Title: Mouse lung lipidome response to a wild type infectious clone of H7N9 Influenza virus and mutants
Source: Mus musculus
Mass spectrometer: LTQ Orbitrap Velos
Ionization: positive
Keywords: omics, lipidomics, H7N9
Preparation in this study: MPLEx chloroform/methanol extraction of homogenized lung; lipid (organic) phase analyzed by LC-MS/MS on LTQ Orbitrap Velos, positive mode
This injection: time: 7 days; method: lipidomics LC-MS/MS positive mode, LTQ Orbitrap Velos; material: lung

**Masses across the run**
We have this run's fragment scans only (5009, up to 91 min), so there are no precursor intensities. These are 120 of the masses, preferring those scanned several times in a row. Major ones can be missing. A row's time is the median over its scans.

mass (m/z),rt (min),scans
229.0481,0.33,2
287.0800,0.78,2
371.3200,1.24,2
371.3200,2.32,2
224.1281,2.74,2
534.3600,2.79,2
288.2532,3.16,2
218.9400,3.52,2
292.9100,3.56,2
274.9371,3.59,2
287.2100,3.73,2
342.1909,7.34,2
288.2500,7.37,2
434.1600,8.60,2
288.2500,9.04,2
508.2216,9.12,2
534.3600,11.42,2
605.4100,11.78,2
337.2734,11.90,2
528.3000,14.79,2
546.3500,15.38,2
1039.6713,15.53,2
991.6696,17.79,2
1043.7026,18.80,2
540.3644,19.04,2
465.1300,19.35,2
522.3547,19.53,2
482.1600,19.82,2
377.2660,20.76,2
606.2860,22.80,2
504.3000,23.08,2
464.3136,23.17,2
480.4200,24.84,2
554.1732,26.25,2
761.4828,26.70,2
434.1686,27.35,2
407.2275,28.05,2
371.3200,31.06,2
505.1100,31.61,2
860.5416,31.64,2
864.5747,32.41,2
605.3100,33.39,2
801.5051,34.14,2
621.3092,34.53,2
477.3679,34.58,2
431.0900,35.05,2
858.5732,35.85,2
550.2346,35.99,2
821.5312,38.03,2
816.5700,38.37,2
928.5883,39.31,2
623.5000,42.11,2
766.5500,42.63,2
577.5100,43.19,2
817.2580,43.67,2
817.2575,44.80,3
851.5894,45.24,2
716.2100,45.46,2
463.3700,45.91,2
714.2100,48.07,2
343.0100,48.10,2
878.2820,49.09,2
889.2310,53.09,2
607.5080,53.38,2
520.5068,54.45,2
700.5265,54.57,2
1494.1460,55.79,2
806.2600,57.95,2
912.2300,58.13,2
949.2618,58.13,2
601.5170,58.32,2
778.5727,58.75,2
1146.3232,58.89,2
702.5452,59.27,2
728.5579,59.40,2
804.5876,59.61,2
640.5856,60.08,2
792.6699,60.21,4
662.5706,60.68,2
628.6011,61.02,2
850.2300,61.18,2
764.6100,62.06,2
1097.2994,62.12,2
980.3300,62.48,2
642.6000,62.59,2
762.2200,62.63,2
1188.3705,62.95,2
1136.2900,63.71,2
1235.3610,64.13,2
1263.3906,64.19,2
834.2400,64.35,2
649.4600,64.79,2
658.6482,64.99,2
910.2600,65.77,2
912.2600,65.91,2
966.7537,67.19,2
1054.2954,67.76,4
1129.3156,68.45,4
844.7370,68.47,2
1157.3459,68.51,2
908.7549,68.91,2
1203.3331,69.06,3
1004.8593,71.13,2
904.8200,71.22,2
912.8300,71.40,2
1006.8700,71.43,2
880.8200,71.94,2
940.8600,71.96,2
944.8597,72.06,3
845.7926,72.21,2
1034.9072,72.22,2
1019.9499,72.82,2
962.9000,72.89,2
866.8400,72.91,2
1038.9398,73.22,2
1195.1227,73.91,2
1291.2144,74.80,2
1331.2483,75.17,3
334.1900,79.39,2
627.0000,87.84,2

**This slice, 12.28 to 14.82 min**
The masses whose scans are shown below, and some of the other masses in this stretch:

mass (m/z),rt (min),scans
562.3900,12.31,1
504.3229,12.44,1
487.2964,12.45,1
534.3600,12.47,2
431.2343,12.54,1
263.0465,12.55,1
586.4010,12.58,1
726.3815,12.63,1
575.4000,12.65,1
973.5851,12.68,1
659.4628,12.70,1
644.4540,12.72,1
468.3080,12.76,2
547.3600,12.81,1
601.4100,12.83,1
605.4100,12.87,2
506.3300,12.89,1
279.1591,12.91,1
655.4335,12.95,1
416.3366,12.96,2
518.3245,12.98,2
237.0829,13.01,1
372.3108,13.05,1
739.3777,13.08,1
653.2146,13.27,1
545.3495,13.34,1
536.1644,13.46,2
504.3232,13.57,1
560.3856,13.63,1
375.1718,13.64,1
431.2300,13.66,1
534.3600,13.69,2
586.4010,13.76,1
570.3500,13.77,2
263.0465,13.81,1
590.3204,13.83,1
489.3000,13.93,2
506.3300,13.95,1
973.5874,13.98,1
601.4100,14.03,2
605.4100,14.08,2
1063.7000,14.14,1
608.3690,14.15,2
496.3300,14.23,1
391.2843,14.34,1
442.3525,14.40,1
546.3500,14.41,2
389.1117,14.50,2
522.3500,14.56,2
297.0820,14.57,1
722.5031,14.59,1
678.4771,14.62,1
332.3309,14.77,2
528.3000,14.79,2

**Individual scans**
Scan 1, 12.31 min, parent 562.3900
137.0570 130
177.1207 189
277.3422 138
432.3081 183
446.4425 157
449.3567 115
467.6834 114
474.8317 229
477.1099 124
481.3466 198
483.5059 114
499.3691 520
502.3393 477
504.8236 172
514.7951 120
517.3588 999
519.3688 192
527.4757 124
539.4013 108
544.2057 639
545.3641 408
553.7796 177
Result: Precursor loses NH3 to 545.3641.

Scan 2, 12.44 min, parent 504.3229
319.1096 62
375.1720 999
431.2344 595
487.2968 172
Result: Best ion formula, uncertain: C29H47NO4P+.
Annotated peaks:
  319.1096 C17H20O4P+
  375.1720 C21H28O4P+
  431.2344 C25H36O4P+
  487.2968 C29H44O4P+
Candidates for C29H43O4P [M+NH4]+, with the chance of each:
  CC(C)(C)c1cc2c(c(C(C)(C)C)c1)OP(=O)(O)Oc1c(cc(C(C)(C)C)cc1C(C)(C)C)C2 (39%)
  none of these (61%)

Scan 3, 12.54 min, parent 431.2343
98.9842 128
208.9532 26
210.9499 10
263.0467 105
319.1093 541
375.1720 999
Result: Precursor loses C4H8 to 375.1720. Tentative formulas, best first: C25H36O4P+ 0.23.

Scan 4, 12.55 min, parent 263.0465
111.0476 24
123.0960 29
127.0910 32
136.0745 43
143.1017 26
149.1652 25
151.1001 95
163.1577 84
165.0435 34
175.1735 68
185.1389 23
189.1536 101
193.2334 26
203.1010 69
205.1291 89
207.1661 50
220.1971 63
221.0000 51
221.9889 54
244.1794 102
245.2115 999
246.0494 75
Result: Best ion formula, uncertain: C13H12O4P+. This scan alone may not settle the call. Much of the strong signal is not assigned to this ion.

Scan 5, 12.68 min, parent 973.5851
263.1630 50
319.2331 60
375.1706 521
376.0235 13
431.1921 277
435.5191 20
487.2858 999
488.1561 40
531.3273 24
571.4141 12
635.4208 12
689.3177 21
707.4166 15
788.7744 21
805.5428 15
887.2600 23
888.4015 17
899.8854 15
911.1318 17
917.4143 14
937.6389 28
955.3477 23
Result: Best ion formula, uncertain: C58H87O8P2+. This ion alone may not settle the call.
Annotated peaks:
  263.1630 C16H23O3+
  487.2858 C32H39O4+

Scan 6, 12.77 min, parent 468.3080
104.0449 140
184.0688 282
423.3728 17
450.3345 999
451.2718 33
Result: Ion formula C22H47NO7P+; adduct and structure open. Much of the strong signal is not assigned to this ion.

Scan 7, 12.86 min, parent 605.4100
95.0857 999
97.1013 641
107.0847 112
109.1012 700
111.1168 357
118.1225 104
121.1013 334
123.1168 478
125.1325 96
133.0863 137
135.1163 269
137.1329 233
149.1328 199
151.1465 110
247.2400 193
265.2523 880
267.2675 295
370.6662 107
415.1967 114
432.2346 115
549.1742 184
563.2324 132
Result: Fragments with one fitting formula: 149.1328 C11H17+, 137.1329 C10H17+, 135.1163 C10H15+, 133.0863 C6H13O3+, 125.1325 C9H17+, 123.1168 C9H15+, 121.1013 C9H13+, 118.1225 C6H16NO+, 111.1168 C8H15+, 109.1012 C8H13+, 97.1013 C7H13+, 95.0857 C7H11+.

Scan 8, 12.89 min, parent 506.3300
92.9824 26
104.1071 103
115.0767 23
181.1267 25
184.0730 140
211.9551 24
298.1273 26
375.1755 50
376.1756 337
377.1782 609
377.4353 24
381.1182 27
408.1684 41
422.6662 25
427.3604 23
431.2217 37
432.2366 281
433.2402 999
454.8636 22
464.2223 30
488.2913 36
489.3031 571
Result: Precursor loses NH3 to 489.3031. Fragments with one fitting formula: 104.1071 C5H14NO+.

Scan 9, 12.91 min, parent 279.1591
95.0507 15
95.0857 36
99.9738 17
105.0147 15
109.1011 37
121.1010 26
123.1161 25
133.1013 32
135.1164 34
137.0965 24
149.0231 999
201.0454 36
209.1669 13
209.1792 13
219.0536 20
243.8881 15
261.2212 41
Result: Likely formula C16H22O4 ([M+H]+, ion C16H23O4+). Class: Benzene and substituted derivatives.
Annotated peaks:
  149.0231 C8H5O3+

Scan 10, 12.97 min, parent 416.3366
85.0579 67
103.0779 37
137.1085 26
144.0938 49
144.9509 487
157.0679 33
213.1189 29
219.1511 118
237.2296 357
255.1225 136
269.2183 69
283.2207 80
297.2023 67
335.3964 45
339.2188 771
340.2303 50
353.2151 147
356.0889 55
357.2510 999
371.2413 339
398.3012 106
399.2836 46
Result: Best ion formula, uncertain: C23H46NO5+. This scan alone may not settle the call.

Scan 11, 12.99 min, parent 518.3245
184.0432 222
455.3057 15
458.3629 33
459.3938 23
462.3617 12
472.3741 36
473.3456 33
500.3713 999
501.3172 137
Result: Ion formula C26H49NO7P+; adduct and structure open. This scan alone may not settle the call. Much of the strong signal is not assigned to this ion.

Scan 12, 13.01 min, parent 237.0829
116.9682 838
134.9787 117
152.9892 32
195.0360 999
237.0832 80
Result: Likely inorganic or metal-containing ion.

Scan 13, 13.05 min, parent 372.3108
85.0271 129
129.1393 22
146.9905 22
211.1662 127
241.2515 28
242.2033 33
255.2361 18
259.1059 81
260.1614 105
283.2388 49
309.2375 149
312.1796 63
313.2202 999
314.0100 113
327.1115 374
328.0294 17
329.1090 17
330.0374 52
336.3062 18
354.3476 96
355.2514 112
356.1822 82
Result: Best ion formula, uncertain: C21H42NO4+. This scan alone may not settle the call. Much of the strong signal is not assigned to this ion.

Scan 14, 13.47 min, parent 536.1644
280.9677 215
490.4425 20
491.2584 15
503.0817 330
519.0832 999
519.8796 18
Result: Likely siloxane background ion. This scan alone may not settle the call.

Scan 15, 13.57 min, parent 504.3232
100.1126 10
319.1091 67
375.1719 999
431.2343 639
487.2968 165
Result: Best ion formula, uncertain: C29H47NO4P+.
Annotated peaks:
  319.1091 C17H20O4P+
  375.1719 C21H28O4P+
  431.2343 C25H36O4P+
  487.2968 C29H44O4P+
Candidates for C29H43O4P [M+NH4]+, with the chance of each:
  CC(C)(C)c1cc2c(c(C(C)(C)C)c1)OP(=O)(O)Oc1c(cc(C(C)(C)C)cc1C(C)(C)C)C2 (29%)
  none of these (71%)

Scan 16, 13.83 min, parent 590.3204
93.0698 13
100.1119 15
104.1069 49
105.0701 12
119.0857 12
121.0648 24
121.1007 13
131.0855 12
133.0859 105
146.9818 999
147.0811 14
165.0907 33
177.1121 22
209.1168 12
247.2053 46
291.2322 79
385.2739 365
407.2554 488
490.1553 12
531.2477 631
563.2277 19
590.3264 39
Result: Probably LPC 22:6, C30H50NO7P, as [M+Na]+.
Annotated peaks:
  104.1069 C5H14NO+
  146.9818 C2H5NaO4P+
  247.2053 C17H27O+
  291.2322 C19H31O2+
  385.2739 C25H37O3+
  531.2477 C27H41NaO7P+
  590.3264 precursor

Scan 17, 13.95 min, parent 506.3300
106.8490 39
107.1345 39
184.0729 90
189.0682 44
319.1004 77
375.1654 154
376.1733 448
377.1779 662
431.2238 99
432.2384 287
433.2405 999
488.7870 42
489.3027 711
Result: Not annotated.

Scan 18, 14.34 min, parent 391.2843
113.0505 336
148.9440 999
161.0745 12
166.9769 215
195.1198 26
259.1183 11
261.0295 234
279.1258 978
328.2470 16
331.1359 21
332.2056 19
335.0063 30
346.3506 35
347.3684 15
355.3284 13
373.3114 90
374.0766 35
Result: Best ion formula, uncertain: C24H39O4+. This scan alone may not settle the call. Much of the strong signal is not assigned to this ion.

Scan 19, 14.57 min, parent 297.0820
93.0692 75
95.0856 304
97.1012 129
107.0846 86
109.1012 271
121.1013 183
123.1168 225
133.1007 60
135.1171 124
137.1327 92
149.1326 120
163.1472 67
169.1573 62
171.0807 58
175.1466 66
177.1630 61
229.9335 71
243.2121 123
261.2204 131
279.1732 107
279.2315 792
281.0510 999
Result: Likely siloxane background ion. This scan alone may not settle the call.

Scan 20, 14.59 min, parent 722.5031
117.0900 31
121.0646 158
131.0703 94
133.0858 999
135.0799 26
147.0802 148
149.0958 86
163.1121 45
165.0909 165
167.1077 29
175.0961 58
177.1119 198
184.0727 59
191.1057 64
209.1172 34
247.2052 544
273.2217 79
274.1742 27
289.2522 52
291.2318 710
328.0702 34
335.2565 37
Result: Tentatively CCCCCCCCCc1ccc(OCCOCCOCCOCCOCCOCCOCCOCCOCCOCCOCCO)cc1 or a related isomer (C37H68O12, [M+NH4]+). Class: Phenol ethers.
Annotated peaks:
  121.0646 C8H9O+
  131.0703 C6H11O3+
  133.0858 C6H13O3+
  147.0802 C10H11O+
  149.0958 C10H13O+
  163.1121 C11H15O+
  165.0909 C10H13O2+
  175.0961 C8H15O4+
  177.1119 C8H17O4+
  191.1057 C12H15O2+
  247.2052 C17H27O+
  273.2217 C19H29O+
  289.2522 C20H33O+
  291.2318 C19H31O2+
Candidates for C37H68O12 [M+NH4]+, with the chance of each:
  CCCCCCCCCc1ccc(OCCOCCOCCOCCOCCOCCOCCOCCOCCOCCOCCO)cc1 (22%)
  CCCCCCC(C)(C)c1ccc(OCCOCCOCCOCCOCCOCCOCCOCCOCCOCCOCCO)cc1 (5%)
  CCC(C)CCC(CC)c1ccc(OCCOCCOCCOCCOCCOCCOCCOCCOCCOCCOCCO)cc1 (5%)
  CCCCCC(C)(CC)c1ccc(OCCOCCOCCOCCOCCOCCOCCOCCOCCOCCOCCO)cc1 (4%)
  none of these (64%)

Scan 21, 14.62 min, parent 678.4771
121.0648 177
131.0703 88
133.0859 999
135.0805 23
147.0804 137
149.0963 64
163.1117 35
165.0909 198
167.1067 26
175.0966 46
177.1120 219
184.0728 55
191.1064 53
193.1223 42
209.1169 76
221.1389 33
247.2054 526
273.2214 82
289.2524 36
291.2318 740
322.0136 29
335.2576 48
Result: Tentatively CCCCCCCCCc1ccc(OCCOCCOCCOCCOCCOCCOCCOCCOCCOCCO)cc1 or a related isomer (C35H64O11, [M+NH4]+). Class: Phenol ethers.
Annotated peaks:
  121.0648 C8H9O+
  131.0703 C6H11O3+
  133.0859 C6H13O3+
  147.0804 C10H11O+
  149.0963 C10H13O+
  165.0909 C10H13O2+
  175.0966 C8H15O4+
  177.1120 C8H17O4+
  191.1064 C12H15O2+
  193.1223 C12H17O2+
  209.1169 C12H17O3+
  247.2054 C17H27O+
  273.2214 C19H29O+
  291.2318 C19H31O2+
  335.2576 C21H35O3+
Candidates for C35H64O11 [M+NH4]+, with the chance of each:
  CCCCCCCCCc1ccc(OCCOCCOCCOCCOCCOCCOCCOCCOCCOCCO)cc1 (18%)
  CC(C)CC(C)CC(C)c1ccc(OCCOCCOCCOCCOCCOCCOCCOCCOCCOCCO)cc1 (6%)
  CCC(C)CCC(CC)c1ccc(OCCOCCOCCOCCOCCOCCOCCOCCOCCOCCO)cc1 (6%)
  CCCCCCC(C)(C)c1ccc(OCCOCCOCCOCCOCCOCCOCCOCCOCCOCCO)cc1 (4%)
  CC(C)CCCCCCc1ccc(OCCOCCOCCOCCOCCOCCOCCOCCOCCOCCO)cc1 (3%)
  none of these (63%)

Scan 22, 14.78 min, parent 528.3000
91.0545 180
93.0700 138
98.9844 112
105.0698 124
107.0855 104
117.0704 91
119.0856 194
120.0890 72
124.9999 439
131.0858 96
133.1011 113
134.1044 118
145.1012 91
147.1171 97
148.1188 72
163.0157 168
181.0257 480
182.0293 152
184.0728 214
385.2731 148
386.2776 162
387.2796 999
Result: Fragments with one fitting formula: 147.1171 C11H15+, 145.1012 C11H13+, 133.1011 C10H13+, 131.0858 C10H11+, 119.0856 C9H11+, 117.0704 C9H9+, 107.0855 C8H11+, 105.0698 C8H9+, 93.0700 C7H9+, 91.0545 C7H7+.

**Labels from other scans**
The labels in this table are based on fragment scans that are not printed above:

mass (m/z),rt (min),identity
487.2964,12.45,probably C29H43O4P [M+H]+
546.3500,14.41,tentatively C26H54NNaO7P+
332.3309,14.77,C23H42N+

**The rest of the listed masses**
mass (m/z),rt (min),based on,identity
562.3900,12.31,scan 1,not assigned
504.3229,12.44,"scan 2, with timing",probably [M+NH4]+ of the molecule that gives 487.2964 (C29H43O4P)
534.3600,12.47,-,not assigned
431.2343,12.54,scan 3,not assigned
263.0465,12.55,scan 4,tentatively C13H12O4P+ (the spectrum may be mixed)
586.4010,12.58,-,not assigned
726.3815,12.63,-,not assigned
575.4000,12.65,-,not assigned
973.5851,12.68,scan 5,tentatively C58H87O8P2+
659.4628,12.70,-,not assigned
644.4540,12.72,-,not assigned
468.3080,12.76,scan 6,probably C22H47NO7P+ (the spectrum may be mixed)
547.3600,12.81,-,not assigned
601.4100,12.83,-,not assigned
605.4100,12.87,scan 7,not assigned
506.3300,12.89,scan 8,not assigned
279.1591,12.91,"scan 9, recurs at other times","probably C16H22O4 [M+H]+ (perhaps background, or a peak's tail)"
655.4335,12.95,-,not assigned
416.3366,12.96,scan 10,tentatively C23H46NO5+
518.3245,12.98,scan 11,probably C26H49NO7P+ (the spectrum may be mixed)
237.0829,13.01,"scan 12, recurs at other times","probably an inorganic or metal-containing ion (perhaps background, or a peak's tail)"
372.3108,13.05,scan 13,tentatively C21H42NO4+ (the spectrum may be mixed)
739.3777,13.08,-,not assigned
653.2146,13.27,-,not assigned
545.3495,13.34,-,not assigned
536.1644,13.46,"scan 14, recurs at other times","probably a siloxane background ion (perhaps background, or a peak's tail)"
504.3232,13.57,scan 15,tentatively C29H47NO4P+
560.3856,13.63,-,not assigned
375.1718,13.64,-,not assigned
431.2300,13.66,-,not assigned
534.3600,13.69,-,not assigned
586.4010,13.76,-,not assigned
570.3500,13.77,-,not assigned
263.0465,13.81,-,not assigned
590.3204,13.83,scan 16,"likely LPC 22:6, C30H50NO7P [M+Na]+"
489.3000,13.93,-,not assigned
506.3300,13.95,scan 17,not assigned
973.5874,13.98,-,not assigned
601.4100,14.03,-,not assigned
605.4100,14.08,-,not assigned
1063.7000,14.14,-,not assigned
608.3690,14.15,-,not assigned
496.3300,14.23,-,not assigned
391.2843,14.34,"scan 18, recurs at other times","tentatively C24H39O4+ (the spectrum may be mixed) (perhaps background, or a peak's tail)"
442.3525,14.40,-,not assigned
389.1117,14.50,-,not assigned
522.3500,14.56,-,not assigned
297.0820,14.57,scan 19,probably a siloxane background ion
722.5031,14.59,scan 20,"tentatively CCCCCCCCCc1ccc(OCCOCCOCCOCCOCCOCCOCCOCCOCCOCCOCCO)cc1 or an isomer, C37H68O12 [M+NH4]+, usually a lab contaminant"
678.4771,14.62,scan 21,"tentatively CCCCCCCCCc1ccc(OCCOCCOCCOCCOCCOCCOCCOCCOCCOCCO)cc1 or an isomer, C35H64O11 [M+NH4]+, usually a lab contaminant"
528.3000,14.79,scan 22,not assigned

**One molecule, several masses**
- At 12.45 min, 2 masses probably come from one molecule, C29H43O4P: 487.2964 [M+H]+ and 504.3229 [M+NH4]+.